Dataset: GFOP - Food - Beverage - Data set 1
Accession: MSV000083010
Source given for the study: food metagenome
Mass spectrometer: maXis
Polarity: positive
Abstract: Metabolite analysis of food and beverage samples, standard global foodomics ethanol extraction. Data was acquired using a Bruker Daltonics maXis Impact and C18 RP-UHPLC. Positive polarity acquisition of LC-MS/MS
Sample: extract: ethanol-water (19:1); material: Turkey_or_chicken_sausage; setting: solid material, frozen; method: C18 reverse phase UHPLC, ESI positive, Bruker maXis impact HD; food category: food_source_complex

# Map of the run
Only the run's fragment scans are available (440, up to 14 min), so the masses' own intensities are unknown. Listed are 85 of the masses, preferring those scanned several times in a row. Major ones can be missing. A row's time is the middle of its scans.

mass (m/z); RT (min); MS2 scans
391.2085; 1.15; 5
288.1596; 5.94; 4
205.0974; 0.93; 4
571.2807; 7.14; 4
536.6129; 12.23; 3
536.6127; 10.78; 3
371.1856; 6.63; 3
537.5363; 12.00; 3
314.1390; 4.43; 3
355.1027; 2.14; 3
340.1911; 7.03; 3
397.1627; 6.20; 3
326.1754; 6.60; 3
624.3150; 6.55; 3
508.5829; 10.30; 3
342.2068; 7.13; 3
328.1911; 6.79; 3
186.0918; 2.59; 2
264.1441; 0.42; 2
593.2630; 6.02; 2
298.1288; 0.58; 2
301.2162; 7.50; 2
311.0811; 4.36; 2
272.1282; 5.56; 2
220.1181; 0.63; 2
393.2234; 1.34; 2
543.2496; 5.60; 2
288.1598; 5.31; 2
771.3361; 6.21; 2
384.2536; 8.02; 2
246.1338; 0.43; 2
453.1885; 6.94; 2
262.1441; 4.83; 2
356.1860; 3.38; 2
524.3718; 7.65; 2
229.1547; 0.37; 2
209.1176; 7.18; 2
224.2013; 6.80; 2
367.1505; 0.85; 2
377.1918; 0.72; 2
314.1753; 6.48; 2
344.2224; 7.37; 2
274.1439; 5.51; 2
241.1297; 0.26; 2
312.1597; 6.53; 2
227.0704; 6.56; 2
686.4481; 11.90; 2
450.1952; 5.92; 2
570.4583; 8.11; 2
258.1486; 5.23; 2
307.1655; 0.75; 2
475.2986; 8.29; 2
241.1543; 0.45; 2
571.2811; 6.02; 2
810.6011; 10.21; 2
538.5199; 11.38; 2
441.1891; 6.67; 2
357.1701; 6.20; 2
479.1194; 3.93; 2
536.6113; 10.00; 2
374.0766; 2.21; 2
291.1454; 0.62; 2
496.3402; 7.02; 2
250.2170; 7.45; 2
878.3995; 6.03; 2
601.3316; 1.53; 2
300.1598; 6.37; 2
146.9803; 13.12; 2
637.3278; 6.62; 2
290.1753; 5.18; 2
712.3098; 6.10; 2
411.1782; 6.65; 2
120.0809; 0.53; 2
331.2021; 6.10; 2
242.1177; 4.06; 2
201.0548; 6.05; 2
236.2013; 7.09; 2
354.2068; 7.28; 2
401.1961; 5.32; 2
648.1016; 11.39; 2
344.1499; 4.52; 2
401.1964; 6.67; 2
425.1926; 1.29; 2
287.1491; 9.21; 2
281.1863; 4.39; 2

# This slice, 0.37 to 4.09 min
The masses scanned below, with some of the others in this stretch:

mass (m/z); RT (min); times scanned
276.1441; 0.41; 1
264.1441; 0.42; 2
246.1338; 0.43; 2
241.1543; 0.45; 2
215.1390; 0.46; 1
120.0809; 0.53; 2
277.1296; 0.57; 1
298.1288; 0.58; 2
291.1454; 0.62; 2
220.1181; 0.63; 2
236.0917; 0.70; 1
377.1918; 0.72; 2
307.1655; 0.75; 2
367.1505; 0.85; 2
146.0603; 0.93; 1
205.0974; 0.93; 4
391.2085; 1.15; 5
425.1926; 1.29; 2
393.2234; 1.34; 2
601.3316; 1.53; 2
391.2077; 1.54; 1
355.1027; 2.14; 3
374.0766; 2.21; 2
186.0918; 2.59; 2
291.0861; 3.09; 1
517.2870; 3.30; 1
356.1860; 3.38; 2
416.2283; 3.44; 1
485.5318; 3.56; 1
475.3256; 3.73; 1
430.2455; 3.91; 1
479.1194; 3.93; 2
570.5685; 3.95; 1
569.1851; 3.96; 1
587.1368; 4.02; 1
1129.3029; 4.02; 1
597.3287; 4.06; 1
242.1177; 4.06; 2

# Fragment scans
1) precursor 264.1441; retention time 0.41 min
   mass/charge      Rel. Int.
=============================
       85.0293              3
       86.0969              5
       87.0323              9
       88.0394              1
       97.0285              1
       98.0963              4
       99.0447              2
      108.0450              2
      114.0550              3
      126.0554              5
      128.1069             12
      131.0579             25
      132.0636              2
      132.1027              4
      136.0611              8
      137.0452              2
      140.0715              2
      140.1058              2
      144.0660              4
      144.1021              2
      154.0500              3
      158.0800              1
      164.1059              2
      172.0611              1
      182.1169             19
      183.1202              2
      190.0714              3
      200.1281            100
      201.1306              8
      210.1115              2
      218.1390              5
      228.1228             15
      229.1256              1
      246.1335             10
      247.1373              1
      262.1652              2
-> Level 3: related to the [M+H]+ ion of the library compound, CC(C)(C)C(N)C(=O)OCC(=O)C(O)C(O)C(O)CO, with -CH2O (-30.0106 Da). 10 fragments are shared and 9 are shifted. That gives C11H21NO6 ([M+H]+). The scaffold is a hypothesis.
Assigned peaks: 85.0293 C4H5O2+ | 86.0969 C5H12N+ | 97.0285 C5H5O2+ | 98.0963 C6H12N+ | 126.0554 C6H8NO2+ | 128.1069 C7H14NO+ | 132.1027 C6H14NO2+ | 144.1021 C7H14NO2+ | 182.1169 C10H16NO2+ | 200.1281 C10H18NO3+ | 218.1390 C10H20NO4+ | 228.1228 C11H18NO4+ | 246.1335 C11H20NO5+

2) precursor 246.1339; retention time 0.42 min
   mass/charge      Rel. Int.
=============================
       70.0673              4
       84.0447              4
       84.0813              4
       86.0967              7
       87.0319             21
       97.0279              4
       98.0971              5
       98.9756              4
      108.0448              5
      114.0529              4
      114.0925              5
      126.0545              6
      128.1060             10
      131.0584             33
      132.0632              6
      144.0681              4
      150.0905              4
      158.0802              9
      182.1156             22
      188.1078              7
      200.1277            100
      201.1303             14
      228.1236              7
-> Elutes with scan 1, and together they fit one molecule, C11H21NO6, as [M+H]+ there and [M+H-H2O]+ here. The ion is then C11H20NO5+.
Assigned peaks: 84.0447 C4H6NO+ | 86.0967 C5H12N+ | 97.0279 C5H5O2+ | 98.0971 C6H12N+ | 108.0448 C6H6NO+ | 114.0925 C6H12NO+ | 126.0545 C6H8NO2+ | 200.1277 C10H18NO3+ | 228.1236 C11H18NO4+
Possible structures for C11H19NO5 [M+H]+ (probability): CC(C)CC(C(=O)O)N1CC(O)CC1C(=O)O 0.12 | something else 0.88

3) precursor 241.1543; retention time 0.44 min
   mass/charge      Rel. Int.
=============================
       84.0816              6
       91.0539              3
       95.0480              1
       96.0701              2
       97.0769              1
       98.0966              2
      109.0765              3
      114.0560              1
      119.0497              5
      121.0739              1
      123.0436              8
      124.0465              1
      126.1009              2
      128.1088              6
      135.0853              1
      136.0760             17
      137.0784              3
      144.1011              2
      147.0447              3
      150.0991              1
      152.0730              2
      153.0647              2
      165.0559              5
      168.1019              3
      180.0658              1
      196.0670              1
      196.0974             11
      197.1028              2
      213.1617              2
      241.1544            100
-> Ion formula C12H21N2O3+; adduct and structure open. (p = 0.98).
Assigned peaks: 84.0816 C5H10N+ | 91.0539 C7H7+ | 97.0769 C5H9N2+ | 98.0966 C6H12N+ | 109.0765 C6H9N2+ | 114.0560 C5H8NO2+ | 119.0497 C8H7O+ | 123.0436 C7H7O2+ | 136.0760 C8H10NO+ | 168.1019 C9H14NO2+ | 196.0974 C10H14NO3+ | 241.1544 C12H21N2O3+ precursor

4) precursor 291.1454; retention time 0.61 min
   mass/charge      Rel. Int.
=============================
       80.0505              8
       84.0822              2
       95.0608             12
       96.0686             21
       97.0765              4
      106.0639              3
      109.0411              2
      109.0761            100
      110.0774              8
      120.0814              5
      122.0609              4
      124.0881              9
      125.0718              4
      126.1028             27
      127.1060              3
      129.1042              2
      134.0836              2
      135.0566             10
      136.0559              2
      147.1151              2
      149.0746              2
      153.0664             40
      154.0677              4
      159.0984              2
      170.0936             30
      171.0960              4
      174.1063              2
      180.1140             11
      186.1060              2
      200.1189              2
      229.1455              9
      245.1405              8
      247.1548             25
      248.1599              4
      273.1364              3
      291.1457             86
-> Likely formula C14H18N4O3 ([M+H]+, ion C14H19N4O3+). (p = 0.91).
Assigned peaks: 80.0505 C5H6N+ | 95.0608 C5H7N2+ | 109.0761 C6H9N2+ | 120.0814 C8H10N+ | 126.1028 C6H12N3+ | 153.0664 C7H9N2O2+ | 170.0936 C7H12N3O2+ | 180.1140 C9H14N3O+ | 229.1455 C13H17N4+ | 245.1405 C13H17N4O+ | 247.1548 C13H19N4O+ | 291.1457 C14H19N4O3+ precursor
Possible structures for C14H18N4O3 [M+H]+ (probability): Cn1cncc1CC(NC(=O)CCn1cccc1)C(=O)O (in silico) 0.19 | something else 0.81

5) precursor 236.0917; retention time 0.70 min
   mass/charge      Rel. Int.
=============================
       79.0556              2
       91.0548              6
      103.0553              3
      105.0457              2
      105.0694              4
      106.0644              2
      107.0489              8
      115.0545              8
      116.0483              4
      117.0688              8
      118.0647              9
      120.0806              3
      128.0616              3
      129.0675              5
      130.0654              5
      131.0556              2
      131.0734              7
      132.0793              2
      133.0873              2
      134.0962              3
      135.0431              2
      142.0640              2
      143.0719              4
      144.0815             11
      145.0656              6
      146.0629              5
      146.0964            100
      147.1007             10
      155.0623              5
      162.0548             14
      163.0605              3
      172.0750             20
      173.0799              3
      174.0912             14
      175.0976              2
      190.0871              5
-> Likely formula C12H13NO4 ([M+H]+, ion C12H14NO4+). (p = 0.91).
Assigned peaks: 91.0548 C7H7+ | 105.0694 C8H9+ | 107.0489 C7H7O+ | 115.0545 C9H7+ | 118.0647 C8H8N+ | 130.0654 C9H8N+ | 144.0815 C10H10N+ | 145.0656 C10H9O+ | 146.0964 C10H12N+ | 162.0548 C9H8NO2+ | 172.0750 C11H10NO+ | 174.0912 C11H12NO+ | 190.0871 C11H12NO2+

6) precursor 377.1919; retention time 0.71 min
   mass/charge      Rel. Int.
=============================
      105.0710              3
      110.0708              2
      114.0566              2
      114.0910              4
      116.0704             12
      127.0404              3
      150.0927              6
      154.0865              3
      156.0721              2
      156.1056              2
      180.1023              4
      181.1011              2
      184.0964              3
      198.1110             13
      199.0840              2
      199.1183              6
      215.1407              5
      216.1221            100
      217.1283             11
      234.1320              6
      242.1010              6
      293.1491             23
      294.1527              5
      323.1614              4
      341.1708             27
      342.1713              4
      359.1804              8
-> Ion formula C16H29N2O8+; adduct and structure open. A better scan would help confirm this.

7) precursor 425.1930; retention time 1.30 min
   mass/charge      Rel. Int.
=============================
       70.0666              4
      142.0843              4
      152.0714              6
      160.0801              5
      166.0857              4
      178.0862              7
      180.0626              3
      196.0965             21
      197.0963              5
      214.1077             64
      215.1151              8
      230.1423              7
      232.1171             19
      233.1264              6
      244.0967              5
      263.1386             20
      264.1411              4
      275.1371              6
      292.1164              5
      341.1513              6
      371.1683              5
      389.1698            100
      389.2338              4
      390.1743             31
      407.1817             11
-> Likely formula C20H28N2O8 ([M+H]+, ion C20H29N2O8+).

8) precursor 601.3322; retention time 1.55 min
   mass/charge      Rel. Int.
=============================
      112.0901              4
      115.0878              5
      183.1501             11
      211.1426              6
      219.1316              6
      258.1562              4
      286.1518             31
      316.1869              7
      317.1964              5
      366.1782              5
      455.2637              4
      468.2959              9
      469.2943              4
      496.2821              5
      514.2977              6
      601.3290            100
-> Likely formula C25H44N8O9 ([M+H]+, ion C25H45N8O9+). A better scan would help confirm this. (p = 0.90).
Assigned peaks: 115.0878 C5H11N2O+ | 183.1501 C10H19N2O+ | 258.1562 C10H20N5O3+ | 286.1518 C11H20N5O4+ | 316.1869 C14H26N3O5+ | 317.1964 C16H29O6+ | 366.1782 C16H24N5O5+ | 514.2977 C22H40N7O7+ | 601.3290 C25H45N8O9+ precursor

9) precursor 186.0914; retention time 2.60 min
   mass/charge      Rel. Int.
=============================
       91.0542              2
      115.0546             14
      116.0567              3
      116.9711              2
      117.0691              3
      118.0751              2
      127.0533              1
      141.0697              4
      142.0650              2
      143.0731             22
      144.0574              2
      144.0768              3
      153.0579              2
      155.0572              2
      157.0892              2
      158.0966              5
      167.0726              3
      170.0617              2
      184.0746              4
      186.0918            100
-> Ion formula C12H12NO+; adduct and structure open. (p = 1.00).
Assigned peaks: 91.0542 C7H7+ | 115.0546 C9H7+ | 141.0697 C11H9+ | 142.0650 C10H8N+ | 143.0731 C10H9N+• | 158.0966 C11H12N+ | 167.0726 C12H9N+• | 186.0918 C12H12NO+ precursor

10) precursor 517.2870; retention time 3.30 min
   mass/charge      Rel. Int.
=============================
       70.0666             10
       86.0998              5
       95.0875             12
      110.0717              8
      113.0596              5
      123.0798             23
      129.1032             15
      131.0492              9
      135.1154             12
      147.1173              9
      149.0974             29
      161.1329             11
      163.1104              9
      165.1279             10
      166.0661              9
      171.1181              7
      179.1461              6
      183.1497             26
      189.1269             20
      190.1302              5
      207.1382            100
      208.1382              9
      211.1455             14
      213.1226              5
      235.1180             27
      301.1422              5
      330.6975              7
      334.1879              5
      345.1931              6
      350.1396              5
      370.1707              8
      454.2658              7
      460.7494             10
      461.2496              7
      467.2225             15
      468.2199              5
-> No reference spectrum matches. Formula: undetermined. Low-mass fragments fit 166.0661 C12H8N+, 165.1279 C11H17O+, 161.1329 C12H17+, 147.1173 C11H15+, 113.0596 C6H9O2+, 110.0717 C5H8N3+.

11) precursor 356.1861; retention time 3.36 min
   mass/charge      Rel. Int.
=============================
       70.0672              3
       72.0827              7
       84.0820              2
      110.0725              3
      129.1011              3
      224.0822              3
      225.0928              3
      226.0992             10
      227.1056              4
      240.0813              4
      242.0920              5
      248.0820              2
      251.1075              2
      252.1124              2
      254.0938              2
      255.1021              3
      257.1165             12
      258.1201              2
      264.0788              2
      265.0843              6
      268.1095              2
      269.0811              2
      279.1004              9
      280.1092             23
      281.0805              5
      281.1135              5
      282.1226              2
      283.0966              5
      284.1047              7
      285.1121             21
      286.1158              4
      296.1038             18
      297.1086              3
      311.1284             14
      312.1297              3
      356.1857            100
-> Ion formula C21H26NO4+; adduct and structure open. (p = 1.00).
Assigned peaks: 226.0992 C15H14O2+• | 240.0813 C18H10N+ | 251.1075 C17H15O2+ | 254.0938 C16H14O3+• | 255.1021 C16H15O3+ | 269.0811 C16H13O4+ | 280.1092 C18H16O3+• | 283.0966 C17H15O4+ | 284.1047 C17H16O4+• | 285.1121 C17H17O4+ | 296.1038 C18H16O4+• | 311.1284 C19H19O4+ | 356.1857 C21H26NO4+ precursor

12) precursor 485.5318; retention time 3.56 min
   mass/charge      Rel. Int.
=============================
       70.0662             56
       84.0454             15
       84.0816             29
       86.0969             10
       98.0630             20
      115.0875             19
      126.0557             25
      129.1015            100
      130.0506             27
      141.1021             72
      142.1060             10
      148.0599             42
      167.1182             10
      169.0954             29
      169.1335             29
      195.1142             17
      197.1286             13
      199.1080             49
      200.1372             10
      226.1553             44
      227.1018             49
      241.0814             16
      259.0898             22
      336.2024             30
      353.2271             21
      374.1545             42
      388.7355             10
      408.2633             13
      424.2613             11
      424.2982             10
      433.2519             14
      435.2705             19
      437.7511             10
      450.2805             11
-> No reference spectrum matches. Formula: undetermined. Low-mass fragments fit 169.1335 C9H17N2O+, 167.1182 C9H15N2O+, 141.1021 C7H13N2O+, 130.0506 C5H8NO3+, 126.0557 C6H8NO2+, 86.0969 C5H12N+.

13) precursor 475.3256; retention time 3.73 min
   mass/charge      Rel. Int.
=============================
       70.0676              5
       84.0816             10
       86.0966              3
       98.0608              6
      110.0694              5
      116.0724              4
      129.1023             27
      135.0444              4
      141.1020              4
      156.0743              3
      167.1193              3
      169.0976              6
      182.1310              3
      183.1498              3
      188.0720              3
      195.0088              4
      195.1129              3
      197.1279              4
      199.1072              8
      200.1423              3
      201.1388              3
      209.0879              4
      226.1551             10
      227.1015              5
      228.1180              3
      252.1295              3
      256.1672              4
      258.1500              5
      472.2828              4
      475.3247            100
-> Tentatively O=C1CCCCCNC(=O)CCCCCNC(=O)CCCCCNC(=O)CCCCCN1 (C24H44N4O4, [M+Na]+). This ion alone may not settle the call. (p = 0.51).
Assigned peaks: 84.0816 C5H10N+ | 86.0966 C5H12N+ | 98.0608 C5H8NO+ | 110.0694 C3H9N3Na+ | 129.1023 C6H13N2O+ | 135.0444 C8H7O2+ | 141.1020 C7H13N2O+ | 156.0743 C4H11N3NaO2+ | 169.0976 C8H13N2O2+ | 183.1498 C10H19N2O+ | 195.1129 C10H15N2O2+ | 197.1279 C10H17N2O2+ | 199.1072 C9H15N2O3+ | 200.1423 C12H19NNa+ | 201.1388 C13H17N2+ | 226.1551 C11H20N3O2+ | 227.1015 C8H16N2NaO4+ | 256.1672 C15H23NNaO+ | 258.1500 C16H20NO2+ | 475.3247 C24H44N4NaO4+ precursor

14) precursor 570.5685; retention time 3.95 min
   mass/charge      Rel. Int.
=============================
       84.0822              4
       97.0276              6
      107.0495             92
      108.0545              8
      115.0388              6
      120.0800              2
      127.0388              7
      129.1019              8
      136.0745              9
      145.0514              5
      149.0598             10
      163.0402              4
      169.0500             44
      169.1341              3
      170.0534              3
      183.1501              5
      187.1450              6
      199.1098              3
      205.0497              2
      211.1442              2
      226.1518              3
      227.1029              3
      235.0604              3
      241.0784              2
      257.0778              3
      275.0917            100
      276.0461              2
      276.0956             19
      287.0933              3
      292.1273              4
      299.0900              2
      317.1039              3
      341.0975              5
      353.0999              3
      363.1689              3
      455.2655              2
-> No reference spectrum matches. Formula: undetermined. Low-mass fragments fit 169.0500 C8H9O4+, 115.0388 C5H7O3+, 107.0495 C7H7O+.

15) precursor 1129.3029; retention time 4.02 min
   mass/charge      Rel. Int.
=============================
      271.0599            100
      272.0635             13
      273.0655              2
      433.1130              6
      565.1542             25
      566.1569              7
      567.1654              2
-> Ion formula C52H57O28+; adduct and structure open. (p = 0.99).
Assigned peaks: 271.0599 C15H11O5+ | 433.1130 C21H21O10+
Possible structures for C26H28O14 [2M+H]+ (probability): Apiin, O=c1cc(-c2ccc(O)cc2)oc2cc(OC3OC(CO)C(O)C(O)C3OC3OCC(O)(CO)C3O)cc(O)c12 0.17 | something else 0.83

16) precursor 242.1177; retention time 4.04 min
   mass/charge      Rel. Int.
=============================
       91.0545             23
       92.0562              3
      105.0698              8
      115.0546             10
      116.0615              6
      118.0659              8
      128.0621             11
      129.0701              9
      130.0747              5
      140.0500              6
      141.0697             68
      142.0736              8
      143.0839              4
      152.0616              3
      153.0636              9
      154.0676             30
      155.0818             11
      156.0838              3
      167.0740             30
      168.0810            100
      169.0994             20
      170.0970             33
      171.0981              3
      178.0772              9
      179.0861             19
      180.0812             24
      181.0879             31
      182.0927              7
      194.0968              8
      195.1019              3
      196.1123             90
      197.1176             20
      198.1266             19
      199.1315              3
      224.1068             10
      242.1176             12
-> Likely formula C15H15NO2 ([M+H]+, ion C15H16NO2+). (p = 0.92).
Assigned peaks: 91.0545 C7H7+ | 105.0698 C8H9+ | 115.0546 C9H7+ | 118.0659 C8H8N+ | 128.0621 C10H8+• | 129.0701 C10H9+ | 140.0500 C10H6N+ | 141.0697 C11H9+ | 167.0740 C12H9N+• | 168.0810 C12H10N+ | 170.0970 C12H12N+ | 179.0861 C14H11+ | 180.0812 C13H10N+ | 194.0968 C14H12N+ | 196.1123 C14H14N+ | 224.1068 C15H14NO+ | 242.1176 C15H16NO2+ precursor

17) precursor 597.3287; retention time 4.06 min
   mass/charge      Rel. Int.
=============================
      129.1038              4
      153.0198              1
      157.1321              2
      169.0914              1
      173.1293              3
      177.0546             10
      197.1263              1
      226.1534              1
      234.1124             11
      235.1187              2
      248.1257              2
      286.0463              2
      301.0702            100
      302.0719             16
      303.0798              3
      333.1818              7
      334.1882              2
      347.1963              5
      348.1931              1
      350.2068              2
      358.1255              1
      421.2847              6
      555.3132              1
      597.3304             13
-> Likely formula C32H44N4O7 ([M+H]+, ion C32H45N4O7+). A better scan would help confirm this. (p = 0.91).
Assigned peaks: 177.0546 C10H9O3+ | 234.1124 C13H16NO3+ | 333.1818 C18H25N2O4+ | 347.1963 C19H27N2O4+ | 421.2847 C27H37N2O2+ | 597.3304 C32H45N4O7+ precursor
Possible structures for C32H44N4O7 [M+H]+ (probability): COc1cc(C=CC(=O)NCCCNCCCCN(CCCNC(C)=O)C(=O)C=Cc2ccc(O)c(OC)c2)ccc1O (in silico) 0.06 | COc1cc(C=CC(=O)NCCCNCCCCN(CCCNC(=O)C=Cc2ccc(O)c(OC)c2)C(C)=O)ccc1O (in silico) 0.04 | something else 0.90

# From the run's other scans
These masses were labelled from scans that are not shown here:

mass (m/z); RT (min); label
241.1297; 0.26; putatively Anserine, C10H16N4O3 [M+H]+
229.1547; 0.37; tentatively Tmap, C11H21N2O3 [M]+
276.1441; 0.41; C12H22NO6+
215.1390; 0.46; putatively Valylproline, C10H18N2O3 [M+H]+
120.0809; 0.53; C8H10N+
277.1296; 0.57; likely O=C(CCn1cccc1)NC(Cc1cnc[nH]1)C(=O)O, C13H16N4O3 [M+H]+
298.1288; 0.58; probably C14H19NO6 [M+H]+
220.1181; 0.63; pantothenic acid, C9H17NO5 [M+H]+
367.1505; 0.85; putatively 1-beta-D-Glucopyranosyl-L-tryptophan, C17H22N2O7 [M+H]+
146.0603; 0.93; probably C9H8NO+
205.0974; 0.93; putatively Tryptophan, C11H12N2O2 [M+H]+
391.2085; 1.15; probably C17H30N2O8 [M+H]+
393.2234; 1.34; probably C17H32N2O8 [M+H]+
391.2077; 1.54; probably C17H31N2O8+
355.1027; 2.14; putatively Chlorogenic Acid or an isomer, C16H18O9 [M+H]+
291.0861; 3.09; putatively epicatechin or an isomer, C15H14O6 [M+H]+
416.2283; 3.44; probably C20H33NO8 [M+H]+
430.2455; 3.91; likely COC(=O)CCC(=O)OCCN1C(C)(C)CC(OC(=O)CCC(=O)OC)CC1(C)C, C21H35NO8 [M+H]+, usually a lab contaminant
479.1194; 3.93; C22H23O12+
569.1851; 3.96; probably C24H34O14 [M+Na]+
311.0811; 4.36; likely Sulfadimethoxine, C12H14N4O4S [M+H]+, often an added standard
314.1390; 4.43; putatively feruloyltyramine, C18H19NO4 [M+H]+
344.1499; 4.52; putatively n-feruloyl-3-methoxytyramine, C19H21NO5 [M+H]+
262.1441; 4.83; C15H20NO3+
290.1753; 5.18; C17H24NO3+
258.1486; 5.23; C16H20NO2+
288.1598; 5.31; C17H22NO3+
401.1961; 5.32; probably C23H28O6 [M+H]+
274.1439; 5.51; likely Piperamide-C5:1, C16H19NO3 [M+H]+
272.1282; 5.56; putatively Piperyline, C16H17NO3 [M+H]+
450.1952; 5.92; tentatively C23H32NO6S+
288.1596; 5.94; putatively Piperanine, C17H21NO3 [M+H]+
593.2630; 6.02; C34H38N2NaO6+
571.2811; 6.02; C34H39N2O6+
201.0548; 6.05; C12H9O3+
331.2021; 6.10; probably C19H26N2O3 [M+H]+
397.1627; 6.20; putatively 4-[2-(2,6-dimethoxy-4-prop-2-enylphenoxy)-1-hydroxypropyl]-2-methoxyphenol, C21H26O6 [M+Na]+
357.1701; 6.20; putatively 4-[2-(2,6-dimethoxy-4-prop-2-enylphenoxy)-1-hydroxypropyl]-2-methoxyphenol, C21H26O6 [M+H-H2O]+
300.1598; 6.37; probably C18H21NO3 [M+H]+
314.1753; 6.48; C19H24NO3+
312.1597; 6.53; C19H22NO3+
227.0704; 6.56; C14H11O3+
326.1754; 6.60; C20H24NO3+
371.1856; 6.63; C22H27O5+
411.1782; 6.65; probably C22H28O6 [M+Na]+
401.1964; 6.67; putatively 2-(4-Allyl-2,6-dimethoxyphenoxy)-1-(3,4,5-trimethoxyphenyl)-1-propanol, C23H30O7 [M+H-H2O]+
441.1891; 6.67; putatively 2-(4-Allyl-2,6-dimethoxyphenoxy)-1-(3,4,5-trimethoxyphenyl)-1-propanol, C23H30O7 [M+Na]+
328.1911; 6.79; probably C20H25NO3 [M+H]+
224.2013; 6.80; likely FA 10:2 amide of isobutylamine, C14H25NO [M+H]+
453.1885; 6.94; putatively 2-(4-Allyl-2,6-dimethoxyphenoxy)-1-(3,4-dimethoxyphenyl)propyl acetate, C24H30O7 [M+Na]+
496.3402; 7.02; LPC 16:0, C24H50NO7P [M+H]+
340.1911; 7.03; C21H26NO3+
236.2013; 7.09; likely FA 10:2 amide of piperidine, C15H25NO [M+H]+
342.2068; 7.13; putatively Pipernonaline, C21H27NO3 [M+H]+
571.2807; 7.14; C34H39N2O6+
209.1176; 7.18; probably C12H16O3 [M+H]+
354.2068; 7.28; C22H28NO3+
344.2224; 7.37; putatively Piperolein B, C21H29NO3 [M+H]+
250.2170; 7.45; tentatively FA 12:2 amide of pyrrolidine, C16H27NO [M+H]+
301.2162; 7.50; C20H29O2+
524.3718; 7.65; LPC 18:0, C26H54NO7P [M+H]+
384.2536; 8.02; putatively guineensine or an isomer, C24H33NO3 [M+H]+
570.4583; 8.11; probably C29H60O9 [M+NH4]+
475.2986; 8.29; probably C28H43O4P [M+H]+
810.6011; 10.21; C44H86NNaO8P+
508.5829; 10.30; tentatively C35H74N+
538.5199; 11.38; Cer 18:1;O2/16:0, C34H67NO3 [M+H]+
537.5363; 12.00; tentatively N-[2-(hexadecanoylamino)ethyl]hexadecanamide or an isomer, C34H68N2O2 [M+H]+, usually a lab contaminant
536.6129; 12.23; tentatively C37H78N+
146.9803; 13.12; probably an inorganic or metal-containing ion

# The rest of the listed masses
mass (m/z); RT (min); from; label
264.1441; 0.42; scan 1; probably C11H21NO6 [M+H]+
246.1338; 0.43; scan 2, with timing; probably [M+H-H2O]+ of the molecule that gives 264.1441 (C11H21NO6)
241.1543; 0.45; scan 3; C12H21N2O3+
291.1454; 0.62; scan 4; probably C14H18N4O3 [M+H]+
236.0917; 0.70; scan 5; probably C12H13NO4 [M+H]+
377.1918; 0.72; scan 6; probably C16H29N2O8+
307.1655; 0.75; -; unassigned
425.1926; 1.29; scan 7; probably C20H28N2O8 [M+H]+
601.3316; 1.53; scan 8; probably C25H44N8O9 [M+H]+
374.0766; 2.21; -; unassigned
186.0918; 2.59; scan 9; C12H12NO+
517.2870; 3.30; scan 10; unassigned
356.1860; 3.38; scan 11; C21H26NO4+
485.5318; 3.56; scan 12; unassigned
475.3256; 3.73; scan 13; tentatively O=C1CCCCCNC(=O)CCCCCNC(=O)CCCCCNC(=O)CCCCCN1, C24H44N4O4 [M+Na]+, usually a lab contaminant
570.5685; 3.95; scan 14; unassigned
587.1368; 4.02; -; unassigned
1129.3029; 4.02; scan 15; C52H57O28+
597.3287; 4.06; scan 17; probably C32H44N4O7 [M+H]+
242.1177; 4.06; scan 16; probably C15H15NO2 [M+H]+
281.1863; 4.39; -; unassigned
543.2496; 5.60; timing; probably [2M+H]+ of the molecule that gives 272.1282 (putatively Piperyline)
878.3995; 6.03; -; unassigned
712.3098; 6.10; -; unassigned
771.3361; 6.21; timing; probably [2M+Na]+ of the molecule that gives 397.1627 (C21H26O6)
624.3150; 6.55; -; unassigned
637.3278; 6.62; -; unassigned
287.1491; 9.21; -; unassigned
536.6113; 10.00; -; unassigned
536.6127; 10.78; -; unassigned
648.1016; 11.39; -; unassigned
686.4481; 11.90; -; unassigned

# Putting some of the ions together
- At 0.42 min, 2 masses probably come from one molecule, C11H21NO6: 264.1441 [M+H]+ and 246.1338 [M+H-H2O]+.
- At 5.56 min, 2 masses probably come from one molecule, putatively Piperyline (C16H17NO3): 272.1282 [M+H]+ and 543.2496 [2M+H]+.
- At 6.20 min, 2 masses probably come from one molecule, putatively 4-[2-(2,6-dimethoxy-4-prop-2-enylphenoxy)-1-hydroxypropyl]-2-methoxyphenol (C21H26O6): 397.1627 [M+Na]+ and 771.3361 [2M+Na]+.